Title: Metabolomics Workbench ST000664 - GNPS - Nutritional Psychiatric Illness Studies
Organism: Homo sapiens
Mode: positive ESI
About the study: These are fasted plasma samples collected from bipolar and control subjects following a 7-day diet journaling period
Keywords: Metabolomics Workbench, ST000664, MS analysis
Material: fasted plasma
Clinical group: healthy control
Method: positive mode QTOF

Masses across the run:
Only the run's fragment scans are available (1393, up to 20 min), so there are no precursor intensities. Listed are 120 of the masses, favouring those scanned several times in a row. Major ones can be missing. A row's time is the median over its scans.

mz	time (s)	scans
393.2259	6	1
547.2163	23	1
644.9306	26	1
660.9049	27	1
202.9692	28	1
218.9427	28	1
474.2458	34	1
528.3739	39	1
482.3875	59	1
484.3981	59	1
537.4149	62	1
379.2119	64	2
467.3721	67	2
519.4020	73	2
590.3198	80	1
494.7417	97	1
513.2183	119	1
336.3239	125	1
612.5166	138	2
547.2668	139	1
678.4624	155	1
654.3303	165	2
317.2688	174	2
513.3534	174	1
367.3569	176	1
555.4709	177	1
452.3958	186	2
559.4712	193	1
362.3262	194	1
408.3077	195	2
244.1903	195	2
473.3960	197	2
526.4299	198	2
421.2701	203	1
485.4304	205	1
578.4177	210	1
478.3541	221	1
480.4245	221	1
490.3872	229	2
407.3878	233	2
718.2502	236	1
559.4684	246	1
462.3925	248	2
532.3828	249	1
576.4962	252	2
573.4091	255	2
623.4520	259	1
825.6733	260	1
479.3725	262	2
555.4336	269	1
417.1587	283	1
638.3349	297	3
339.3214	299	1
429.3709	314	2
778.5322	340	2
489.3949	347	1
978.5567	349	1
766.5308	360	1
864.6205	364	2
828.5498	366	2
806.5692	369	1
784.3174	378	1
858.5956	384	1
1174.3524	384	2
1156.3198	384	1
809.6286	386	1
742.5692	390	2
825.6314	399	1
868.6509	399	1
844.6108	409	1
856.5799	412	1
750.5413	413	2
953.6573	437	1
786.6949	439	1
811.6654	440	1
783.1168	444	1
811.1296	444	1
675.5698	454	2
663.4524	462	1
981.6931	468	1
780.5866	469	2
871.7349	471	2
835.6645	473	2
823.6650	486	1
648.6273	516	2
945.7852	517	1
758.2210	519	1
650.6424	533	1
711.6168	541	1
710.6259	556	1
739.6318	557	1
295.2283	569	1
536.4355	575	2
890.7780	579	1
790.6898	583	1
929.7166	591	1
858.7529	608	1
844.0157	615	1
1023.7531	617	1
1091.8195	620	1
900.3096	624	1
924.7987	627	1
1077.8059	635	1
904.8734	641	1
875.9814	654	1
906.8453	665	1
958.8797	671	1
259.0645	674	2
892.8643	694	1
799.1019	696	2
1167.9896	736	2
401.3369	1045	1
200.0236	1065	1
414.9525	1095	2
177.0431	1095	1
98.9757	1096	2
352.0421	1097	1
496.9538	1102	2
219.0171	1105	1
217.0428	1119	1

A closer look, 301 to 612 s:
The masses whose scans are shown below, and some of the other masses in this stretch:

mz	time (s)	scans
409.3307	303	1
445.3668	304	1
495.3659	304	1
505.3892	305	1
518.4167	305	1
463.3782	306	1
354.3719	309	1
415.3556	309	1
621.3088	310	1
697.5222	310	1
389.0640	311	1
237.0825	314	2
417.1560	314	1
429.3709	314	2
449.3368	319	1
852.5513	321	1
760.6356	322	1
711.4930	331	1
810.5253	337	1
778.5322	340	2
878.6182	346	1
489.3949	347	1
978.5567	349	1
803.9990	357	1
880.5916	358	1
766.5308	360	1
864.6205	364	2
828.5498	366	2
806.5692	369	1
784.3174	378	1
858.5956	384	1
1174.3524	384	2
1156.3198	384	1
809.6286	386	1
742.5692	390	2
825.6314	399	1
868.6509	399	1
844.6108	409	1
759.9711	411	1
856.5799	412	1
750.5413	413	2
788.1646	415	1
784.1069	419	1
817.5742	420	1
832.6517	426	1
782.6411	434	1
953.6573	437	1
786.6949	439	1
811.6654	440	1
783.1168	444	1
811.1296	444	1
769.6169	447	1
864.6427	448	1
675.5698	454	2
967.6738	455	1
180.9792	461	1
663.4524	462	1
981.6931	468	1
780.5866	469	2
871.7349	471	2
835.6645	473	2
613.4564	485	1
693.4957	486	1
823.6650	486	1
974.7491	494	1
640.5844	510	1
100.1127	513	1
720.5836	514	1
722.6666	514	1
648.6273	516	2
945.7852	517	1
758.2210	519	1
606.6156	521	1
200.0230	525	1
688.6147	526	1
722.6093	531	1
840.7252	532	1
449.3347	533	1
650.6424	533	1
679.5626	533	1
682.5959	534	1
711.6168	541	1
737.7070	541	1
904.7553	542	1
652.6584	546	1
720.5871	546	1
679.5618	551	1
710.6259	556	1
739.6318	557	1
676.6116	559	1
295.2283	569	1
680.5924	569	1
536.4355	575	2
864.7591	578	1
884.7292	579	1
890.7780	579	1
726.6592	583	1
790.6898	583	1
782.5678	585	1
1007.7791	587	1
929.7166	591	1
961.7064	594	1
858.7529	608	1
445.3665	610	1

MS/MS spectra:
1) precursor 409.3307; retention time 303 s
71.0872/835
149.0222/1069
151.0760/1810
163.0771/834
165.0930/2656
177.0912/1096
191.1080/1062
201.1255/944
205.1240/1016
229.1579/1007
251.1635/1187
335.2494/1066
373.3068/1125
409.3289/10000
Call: No annotation.

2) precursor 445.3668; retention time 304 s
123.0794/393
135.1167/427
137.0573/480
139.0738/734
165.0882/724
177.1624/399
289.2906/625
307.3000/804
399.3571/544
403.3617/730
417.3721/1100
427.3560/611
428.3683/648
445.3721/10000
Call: Ion formula probably C29H49O3+.

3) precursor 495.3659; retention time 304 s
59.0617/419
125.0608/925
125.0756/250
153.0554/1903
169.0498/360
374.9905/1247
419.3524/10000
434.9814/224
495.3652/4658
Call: Candidate ion formulas, none certain: C29H51O6+ 0.70. Top candidate: [M+H]+ of C29H50O6. If C29H51O6+: assigned product ions: 419.3524 C27H47O3+, 153.0554 C8H9O3+, 125.0608 C7H9O2+.

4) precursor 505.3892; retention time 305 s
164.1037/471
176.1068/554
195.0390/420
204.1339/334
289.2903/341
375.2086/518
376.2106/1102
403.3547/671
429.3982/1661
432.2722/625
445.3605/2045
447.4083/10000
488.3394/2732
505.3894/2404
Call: Ion formula probably C31H53O5+. This scan alone may not settle the call. Much of the strong signal is not assigned to this ion.

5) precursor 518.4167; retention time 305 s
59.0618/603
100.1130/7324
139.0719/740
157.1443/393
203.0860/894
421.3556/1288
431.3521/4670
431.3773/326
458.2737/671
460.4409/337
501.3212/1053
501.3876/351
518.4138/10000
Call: By mass alone: 157.1443 C7H17N4+, 100.1130 C6H14N+. Candidate ion formulas, none certain: C27H56N3O6+ 0.20.

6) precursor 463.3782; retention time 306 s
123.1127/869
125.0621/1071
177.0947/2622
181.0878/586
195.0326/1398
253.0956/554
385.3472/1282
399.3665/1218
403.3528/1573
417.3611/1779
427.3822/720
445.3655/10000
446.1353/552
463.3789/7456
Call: Composition C29H51O4+; not identified further. This scan alone may not settle the call.

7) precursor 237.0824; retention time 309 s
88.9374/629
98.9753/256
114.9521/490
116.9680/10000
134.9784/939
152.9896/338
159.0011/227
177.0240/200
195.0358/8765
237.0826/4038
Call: Reads as inorganic or metal-containing ion. (p = 0.93)

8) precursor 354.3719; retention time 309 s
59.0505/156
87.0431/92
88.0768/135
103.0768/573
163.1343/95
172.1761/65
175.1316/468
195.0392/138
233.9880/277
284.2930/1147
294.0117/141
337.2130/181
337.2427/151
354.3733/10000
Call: C23H48NO+; most likely C23H47NO as [M+H]+. No structure assigned.

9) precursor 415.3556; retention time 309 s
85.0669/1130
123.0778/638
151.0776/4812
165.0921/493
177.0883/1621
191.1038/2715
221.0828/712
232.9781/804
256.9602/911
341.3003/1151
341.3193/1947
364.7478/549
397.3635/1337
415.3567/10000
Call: Ion formula probably C28H47O2+. This scan alone may not settle the call.

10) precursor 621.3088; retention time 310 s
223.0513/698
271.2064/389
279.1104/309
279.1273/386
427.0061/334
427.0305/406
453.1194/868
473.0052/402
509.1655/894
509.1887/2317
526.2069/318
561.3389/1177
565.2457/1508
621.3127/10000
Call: Ion formula probably C33H51O7P2+. This scan alone may not settle the call.

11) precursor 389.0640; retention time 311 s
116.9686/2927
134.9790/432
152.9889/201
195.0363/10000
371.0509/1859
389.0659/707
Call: Possibly a dimer of the ion at 195.0363.

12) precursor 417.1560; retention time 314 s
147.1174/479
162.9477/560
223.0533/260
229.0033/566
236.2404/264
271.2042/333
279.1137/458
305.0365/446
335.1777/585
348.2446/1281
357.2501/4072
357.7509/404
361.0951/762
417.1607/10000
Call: Ion formula probably C19H31O6P2+.

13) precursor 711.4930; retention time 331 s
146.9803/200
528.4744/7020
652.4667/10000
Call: Ion formula probably C42H67N2O7+. This ion alone may not settle the call.

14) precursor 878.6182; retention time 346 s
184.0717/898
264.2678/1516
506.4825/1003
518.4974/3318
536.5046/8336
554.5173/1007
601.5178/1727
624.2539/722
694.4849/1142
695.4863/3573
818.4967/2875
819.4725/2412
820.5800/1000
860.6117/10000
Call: Losses from the precursor: H2O to 860.6117, C12H20O10 to 554.5173.

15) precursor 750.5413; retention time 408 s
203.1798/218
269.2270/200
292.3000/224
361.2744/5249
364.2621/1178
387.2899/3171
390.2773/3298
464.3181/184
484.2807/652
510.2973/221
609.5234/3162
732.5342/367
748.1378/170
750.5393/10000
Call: Lipid PE O-38:6 (C43H76NO7P, [M+H]+), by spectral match.
Peak assignments: 750.5393 = C43H77NO7P+ precursor; 510.2973 = C27H45NO6P+; 390.2773 = C20H41NO4P+; 387.2899 = C25H39O3+; 364.2621 = C18H39NO4P+; 361.2744 = C23H37O3+; 292.3000 = C20H38N+; 269.2270 = C20H29+; 203.1798 = C15H23+

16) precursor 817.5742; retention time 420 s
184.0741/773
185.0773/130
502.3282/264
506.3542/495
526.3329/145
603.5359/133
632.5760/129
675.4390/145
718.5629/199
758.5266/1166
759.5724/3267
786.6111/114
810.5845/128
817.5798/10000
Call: Ion formula probably C44H83NO10P+. The selected precursor is its M+1 isotope peak.

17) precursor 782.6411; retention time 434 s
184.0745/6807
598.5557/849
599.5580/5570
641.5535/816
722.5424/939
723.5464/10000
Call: Ion formula probably C46H89NO6P+. (p = 0.63).
Peak assignments: 598.5557 = C40H72NO2+; 184.0745 = C5H15NO4P+

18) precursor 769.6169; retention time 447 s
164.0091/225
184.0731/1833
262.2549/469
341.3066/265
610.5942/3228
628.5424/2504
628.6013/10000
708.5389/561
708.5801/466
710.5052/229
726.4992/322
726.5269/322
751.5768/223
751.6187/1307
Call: Ion formula probably C44H86N2O6P+. This scan alone may not settle the call.

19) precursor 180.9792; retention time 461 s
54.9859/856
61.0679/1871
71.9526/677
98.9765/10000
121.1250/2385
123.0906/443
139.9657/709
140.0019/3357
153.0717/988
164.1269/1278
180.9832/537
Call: Reads as iron adduct ion (FeC4H8NO2Na+). (p = 0.76)

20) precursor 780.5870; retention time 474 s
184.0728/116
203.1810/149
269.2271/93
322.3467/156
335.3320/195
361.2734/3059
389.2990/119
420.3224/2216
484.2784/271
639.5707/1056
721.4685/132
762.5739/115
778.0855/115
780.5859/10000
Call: Tentative: PE O-40:5 (C45H82NO7P, [M+H]+). (ether phosphatidylethanolamine).
Peak assignments: 780.5859 = C45H83NO7P+ precursor; 639.5707 = C43H75O3+; 420.3224 = C22H47NO4P+; 361.2734 = C23H37O3+; 335.3320 = C23H43O+; 322.3467 = C22H44N+; 269.2271 = C20H29+; 203.1810 = C15H23+; 184.0728 = C5H15NO4P+

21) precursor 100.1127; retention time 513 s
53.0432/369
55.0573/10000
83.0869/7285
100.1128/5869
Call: Composition C6H14N+; not identified further.

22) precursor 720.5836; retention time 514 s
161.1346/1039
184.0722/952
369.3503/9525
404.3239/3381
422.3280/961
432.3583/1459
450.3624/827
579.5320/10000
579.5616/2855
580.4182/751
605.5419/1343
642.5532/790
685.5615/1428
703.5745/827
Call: Ion formula probably C45H79NNaO4+. This ion alone may not settle the call. (p = 0.63).
Peak assignments: 605.5419 = C38H71NO4+•; 579.5320 = C35H72NaO4+

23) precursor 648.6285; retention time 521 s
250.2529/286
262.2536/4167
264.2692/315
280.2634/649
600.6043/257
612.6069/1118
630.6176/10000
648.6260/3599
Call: C42H82NO3+; most likely C42H81NO3 as [M+H]+. No structure assigned. (p = 0.99). Class: Sphingolipids.
Peak assignments: 648.6260 = C42H82NO3+ precursor; 630.6176 = C42H80NO2+; 612.6069 = C42H78NO+; 280.2634 = C18H34NO+; 262.2536 = C18H32N+

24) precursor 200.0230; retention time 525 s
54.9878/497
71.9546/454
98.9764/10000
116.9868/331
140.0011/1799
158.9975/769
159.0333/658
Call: Reads as calcium adduct ion (CaC6H10NO4+). (p = 0.80)

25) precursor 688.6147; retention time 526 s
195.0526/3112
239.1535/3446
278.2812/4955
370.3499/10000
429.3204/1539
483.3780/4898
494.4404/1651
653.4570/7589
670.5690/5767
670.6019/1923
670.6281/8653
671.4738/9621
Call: Ion formula probably C42H83NNaO4+. This ion alone may not settle the call.

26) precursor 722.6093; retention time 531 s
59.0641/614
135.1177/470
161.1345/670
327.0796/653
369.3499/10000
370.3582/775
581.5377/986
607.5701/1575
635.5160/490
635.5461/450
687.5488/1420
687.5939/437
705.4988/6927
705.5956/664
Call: Ion formula probably C47H80NO4+. This scan alone may not settle the call.

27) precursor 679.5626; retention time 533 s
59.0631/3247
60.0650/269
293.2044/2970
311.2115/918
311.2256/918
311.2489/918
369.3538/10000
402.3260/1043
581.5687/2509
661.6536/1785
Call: Composition C45H75O4+; not identified further. This ion alone may not settle the call. (p = 0.90).
Peak assignments: 581.5687 = C41H73O+; 369.3538 = C27H45+

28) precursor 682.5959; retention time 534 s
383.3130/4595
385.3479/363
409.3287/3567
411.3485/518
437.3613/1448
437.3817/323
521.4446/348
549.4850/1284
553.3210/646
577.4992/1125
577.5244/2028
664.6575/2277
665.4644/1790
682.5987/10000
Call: Composition C41H80NO6+; not identified further. This scan alone may not settle the call.

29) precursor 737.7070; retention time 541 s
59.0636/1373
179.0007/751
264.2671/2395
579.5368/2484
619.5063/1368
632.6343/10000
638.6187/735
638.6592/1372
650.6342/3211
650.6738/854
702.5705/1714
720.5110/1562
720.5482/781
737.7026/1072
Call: Candidate ion formulas, none certain: C46H93N2O4+ 0.14.

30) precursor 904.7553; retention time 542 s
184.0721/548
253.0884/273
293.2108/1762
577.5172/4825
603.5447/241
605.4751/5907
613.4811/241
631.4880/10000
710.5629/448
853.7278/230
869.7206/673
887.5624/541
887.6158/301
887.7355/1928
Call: Composition C55H102NO8+; not identified further.

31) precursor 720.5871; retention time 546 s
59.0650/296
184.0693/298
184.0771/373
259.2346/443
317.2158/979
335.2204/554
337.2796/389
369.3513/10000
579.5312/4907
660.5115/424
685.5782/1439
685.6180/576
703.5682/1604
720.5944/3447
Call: Tentatively CCCCCC(O)C=CC1C(=O)C=CC1CC=CCCCC(=O)OC1CCC2(C)C(=CCC3C2CCC2(C)C(C(C)CCCC(C)C)CCC32)C1 or a related isomer (C47H74O4, [M+NH4]+). (p = 0.52). Class: Steroids and steroid derivatives.
Peak assignments: 720.5944 = C47H78NO4+ precursor; 703.5682 = C47H75O4+; 685.5782 = C47H75NO2+•; 369.3513 = C27H45+
Structure candidates for C47H74O4 [M+NH4]+, most likely first: 0.40 CCCCCC(O)C=CC1C(=O)C=CC1CC=CCCCC(=O)OC1CCC2(C)C(=CCC3C2CCC2(C)C(C(C)CCCC(C)C)CCC32)C1; 0.60 other

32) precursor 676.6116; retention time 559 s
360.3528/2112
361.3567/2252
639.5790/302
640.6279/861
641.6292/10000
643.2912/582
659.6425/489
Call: Reads as inorganic or metal-containing ion. (p = 0.80)

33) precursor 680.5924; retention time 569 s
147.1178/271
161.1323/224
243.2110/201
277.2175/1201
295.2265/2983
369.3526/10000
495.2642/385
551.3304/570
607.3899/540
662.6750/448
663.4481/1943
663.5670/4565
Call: C45H78NO3+; most likely C45H74O3 as [M+NH4]+. No structure assigned. (p = 1.00).
Peak assignments: 369.3526 = C27H45+; 295.2265 = C18H31O3+; 277.2175 = C18H29O2+
Structure candidates for C45H74O3 [M+NH4]+, most likely first: 0.14 CCCCCc1oc(CCCCCCC(=O)OC2CCC3(C)C(=CCC4C3CCC3(C)C(C(C)CCCC(C)C)CCC43)C2)c(C)c1C; 0.10 CCCc1oc(CCCCCCCCC(=O)OC2CCC3(C)C(=CCC4C3CCC3(C)C(C(C)CCCC(C)C)CCC43)C2)c(C)c1C; 0.76 other

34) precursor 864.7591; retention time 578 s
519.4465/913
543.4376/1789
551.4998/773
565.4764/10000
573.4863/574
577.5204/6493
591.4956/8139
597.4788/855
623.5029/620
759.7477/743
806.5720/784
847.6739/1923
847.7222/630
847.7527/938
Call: Composition C53H102NO7+; not identified further. This scan alone may not settle the call.

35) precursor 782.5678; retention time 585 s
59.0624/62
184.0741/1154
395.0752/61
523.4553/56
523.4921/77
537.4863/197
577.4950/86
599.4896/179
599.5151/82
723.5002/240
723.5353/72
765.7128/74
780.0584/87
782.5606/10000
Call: Losses from the precursor: C3H9N to 723.5002. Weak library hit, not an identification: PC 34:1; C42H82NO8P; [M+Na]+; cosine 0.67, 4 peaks.

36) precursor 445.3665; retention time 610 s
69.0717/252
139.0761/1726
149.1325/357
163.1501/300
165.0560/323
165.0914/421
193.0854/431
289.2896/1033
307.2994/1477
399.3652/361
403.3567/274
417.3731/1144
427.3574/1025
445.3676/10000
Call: Composition C29H49O3+; not identified further. (p = 0.98).
Peak assignments: 445.3676 = C29H49O3+ precursor; 427.3574 = C29H47O2+; 417.3731 = C28H49O2+; 403.3567 = C27H47O2+; 399.3652 = C28H47O+; 307.2994 = C21H39O+; 289.2896 = C21H37+; 193.0854 = C11H13O3+; 165.0914 = C10H13O2+; 165.0560 = C9H9O3+; 149.1325 = C11H17+; 139.0761 = C8H11O2+

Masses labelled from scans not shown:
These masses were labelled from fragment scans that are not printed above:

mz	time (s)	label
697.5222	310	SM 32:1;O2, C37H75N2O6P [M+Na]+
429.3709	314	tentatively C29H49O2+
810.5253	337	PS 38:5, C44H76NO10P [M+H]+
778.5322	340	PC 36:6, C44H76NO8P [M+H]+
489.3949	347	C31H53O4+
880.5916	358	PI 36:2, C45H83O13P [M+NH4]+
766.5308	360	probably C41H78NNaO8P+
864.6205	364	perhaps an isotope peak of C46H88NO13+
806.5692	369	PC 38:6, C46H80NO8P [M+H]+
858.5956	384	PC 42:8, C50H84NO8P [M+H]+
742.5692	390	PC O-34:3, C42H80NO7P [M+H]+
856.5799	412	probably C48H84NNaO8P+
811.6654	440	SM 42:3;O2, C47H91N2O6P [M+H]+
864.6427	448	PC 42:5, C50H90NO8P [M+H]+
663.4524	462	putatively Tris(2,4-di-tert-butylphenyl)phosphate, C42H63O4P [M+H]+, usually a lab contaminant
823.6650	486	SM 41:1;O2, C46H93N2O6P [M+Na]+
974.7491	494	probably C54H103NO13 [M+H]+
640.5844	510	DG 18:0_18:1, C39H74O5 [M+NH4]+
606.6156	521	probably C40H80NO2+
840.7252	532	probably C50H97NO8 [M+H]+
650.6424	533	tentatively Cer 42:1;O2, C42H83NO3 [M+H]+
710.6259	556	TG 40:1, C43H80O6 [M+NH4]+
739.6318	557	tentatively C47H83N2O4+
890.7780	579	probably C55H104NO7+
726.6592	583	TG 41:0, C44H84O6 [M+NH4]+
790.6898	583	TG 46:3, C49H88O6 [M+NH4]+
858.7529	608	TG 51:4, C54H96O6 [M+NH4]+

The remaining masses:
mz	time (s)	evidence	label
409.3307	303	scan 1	unknown
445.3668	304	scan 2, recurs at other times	tentatively C29H49O3+ (perhaps background, or a peak's tail)
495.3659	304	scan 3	unknown
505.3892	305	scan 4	tentatively C31H53O5+ (the spectrum may be mixed)
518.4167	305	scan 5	unknown
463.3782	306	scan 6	probably C29H51O4+
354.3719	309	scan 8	probably C23H47NO [M+H]+
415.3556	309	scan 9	tentatively C28H47O2+
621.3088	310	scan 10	tentatively C33H51O7P2+
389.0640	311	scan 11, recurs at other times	unknown (perhaps background, or a peak's tail)
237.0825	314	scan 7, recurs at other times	probably an inorganic or metal-containing ion (perhaps background, or a peak's tail)
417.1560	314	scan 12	tentatively C19H31O6P2+
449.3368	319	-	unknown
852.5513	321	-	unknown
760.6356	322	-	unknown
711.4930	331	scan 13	tentatively C42H67N2O7+
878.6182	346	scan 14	unknown
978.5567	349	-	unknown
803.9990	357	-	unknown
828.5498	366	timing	probably [M+Na]+ of the molecule that gives 806.5692 (PC 38:6)
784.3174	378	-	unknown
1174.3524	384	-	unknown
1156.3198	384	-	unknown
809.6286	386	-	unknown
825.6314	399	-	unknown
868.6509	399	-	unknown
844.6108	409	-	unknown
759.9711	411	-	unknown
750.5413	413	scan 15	putatively PE O-38:6, C43H76NO7P [M+H]+
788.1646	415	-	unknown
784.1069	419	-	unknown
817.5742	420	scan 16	perhaps an isotope peak of C44H83NO10P+
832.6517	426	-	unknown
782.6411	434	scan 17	tentatively C46H89NO6P+
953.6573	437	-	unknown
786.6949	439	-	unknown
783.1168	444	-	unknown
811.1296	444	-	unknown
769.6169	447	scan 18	tentatively C44H86N2O6P+
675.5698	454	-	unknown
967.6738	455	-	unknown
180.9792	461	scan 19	probably an iron adduct ion
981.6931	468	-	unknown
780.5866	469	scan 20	tentatively PE O-40:5 or an isomer, C45H82NO7P [M+H]+
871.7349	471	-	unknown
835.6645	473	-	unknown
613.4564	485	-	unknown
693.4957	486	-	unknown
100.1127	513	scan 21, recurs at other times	probably C6H14N+ (perhaps background, or a peak's tail)
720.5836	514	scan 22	tentatively C45H79NNaO4+
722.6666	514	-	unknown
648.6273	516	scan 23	probably C42H81NO3 [M+H]+
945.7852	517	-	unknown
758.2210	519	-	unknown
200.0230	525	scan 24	probably a calcium adduct ion
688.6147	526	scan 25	tentatively C42H83NNaO4+
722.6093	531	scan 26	tentatively C47H80NO4+
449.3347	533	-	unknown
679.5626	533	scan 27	probably C45H75O4+
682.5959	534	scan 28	probably C41H80NO6+
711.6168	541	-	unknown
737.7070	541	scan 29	unknown
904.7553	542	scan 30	probably C55H102NO8+
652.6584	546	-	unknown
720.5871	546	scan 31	tentatively CCCCCC(O)C=CC1C(=O)C=CC1CC=CCCCC(=O)OC1CCC2(C)C(=CCC3C2CCC2(C)C(C(C)CCCC(C)C)CCC32)C1 or an isomer, C47H74O4 [M+NH4]+
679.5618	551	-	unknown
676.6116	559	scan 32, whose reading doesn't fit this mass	unknown
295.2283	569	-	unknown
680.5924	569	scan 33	probably C45H74O3 [M+NH4]+
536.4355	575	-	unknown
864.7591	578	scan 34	probably C53H102NO7+
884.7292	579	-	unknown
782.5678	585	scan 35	unknown
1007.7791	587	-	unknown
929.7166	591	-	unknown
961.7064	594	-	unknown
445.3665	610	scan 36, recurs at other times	C29H49O3+ (perhaps background, or a peak's tail)

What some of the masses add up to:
- At 369 s, 2 masses probably come from one molecule, PC 38:6 (C46H80NO8P): 806.5692 [M+H]+ and 828.5498 [M+Na]+.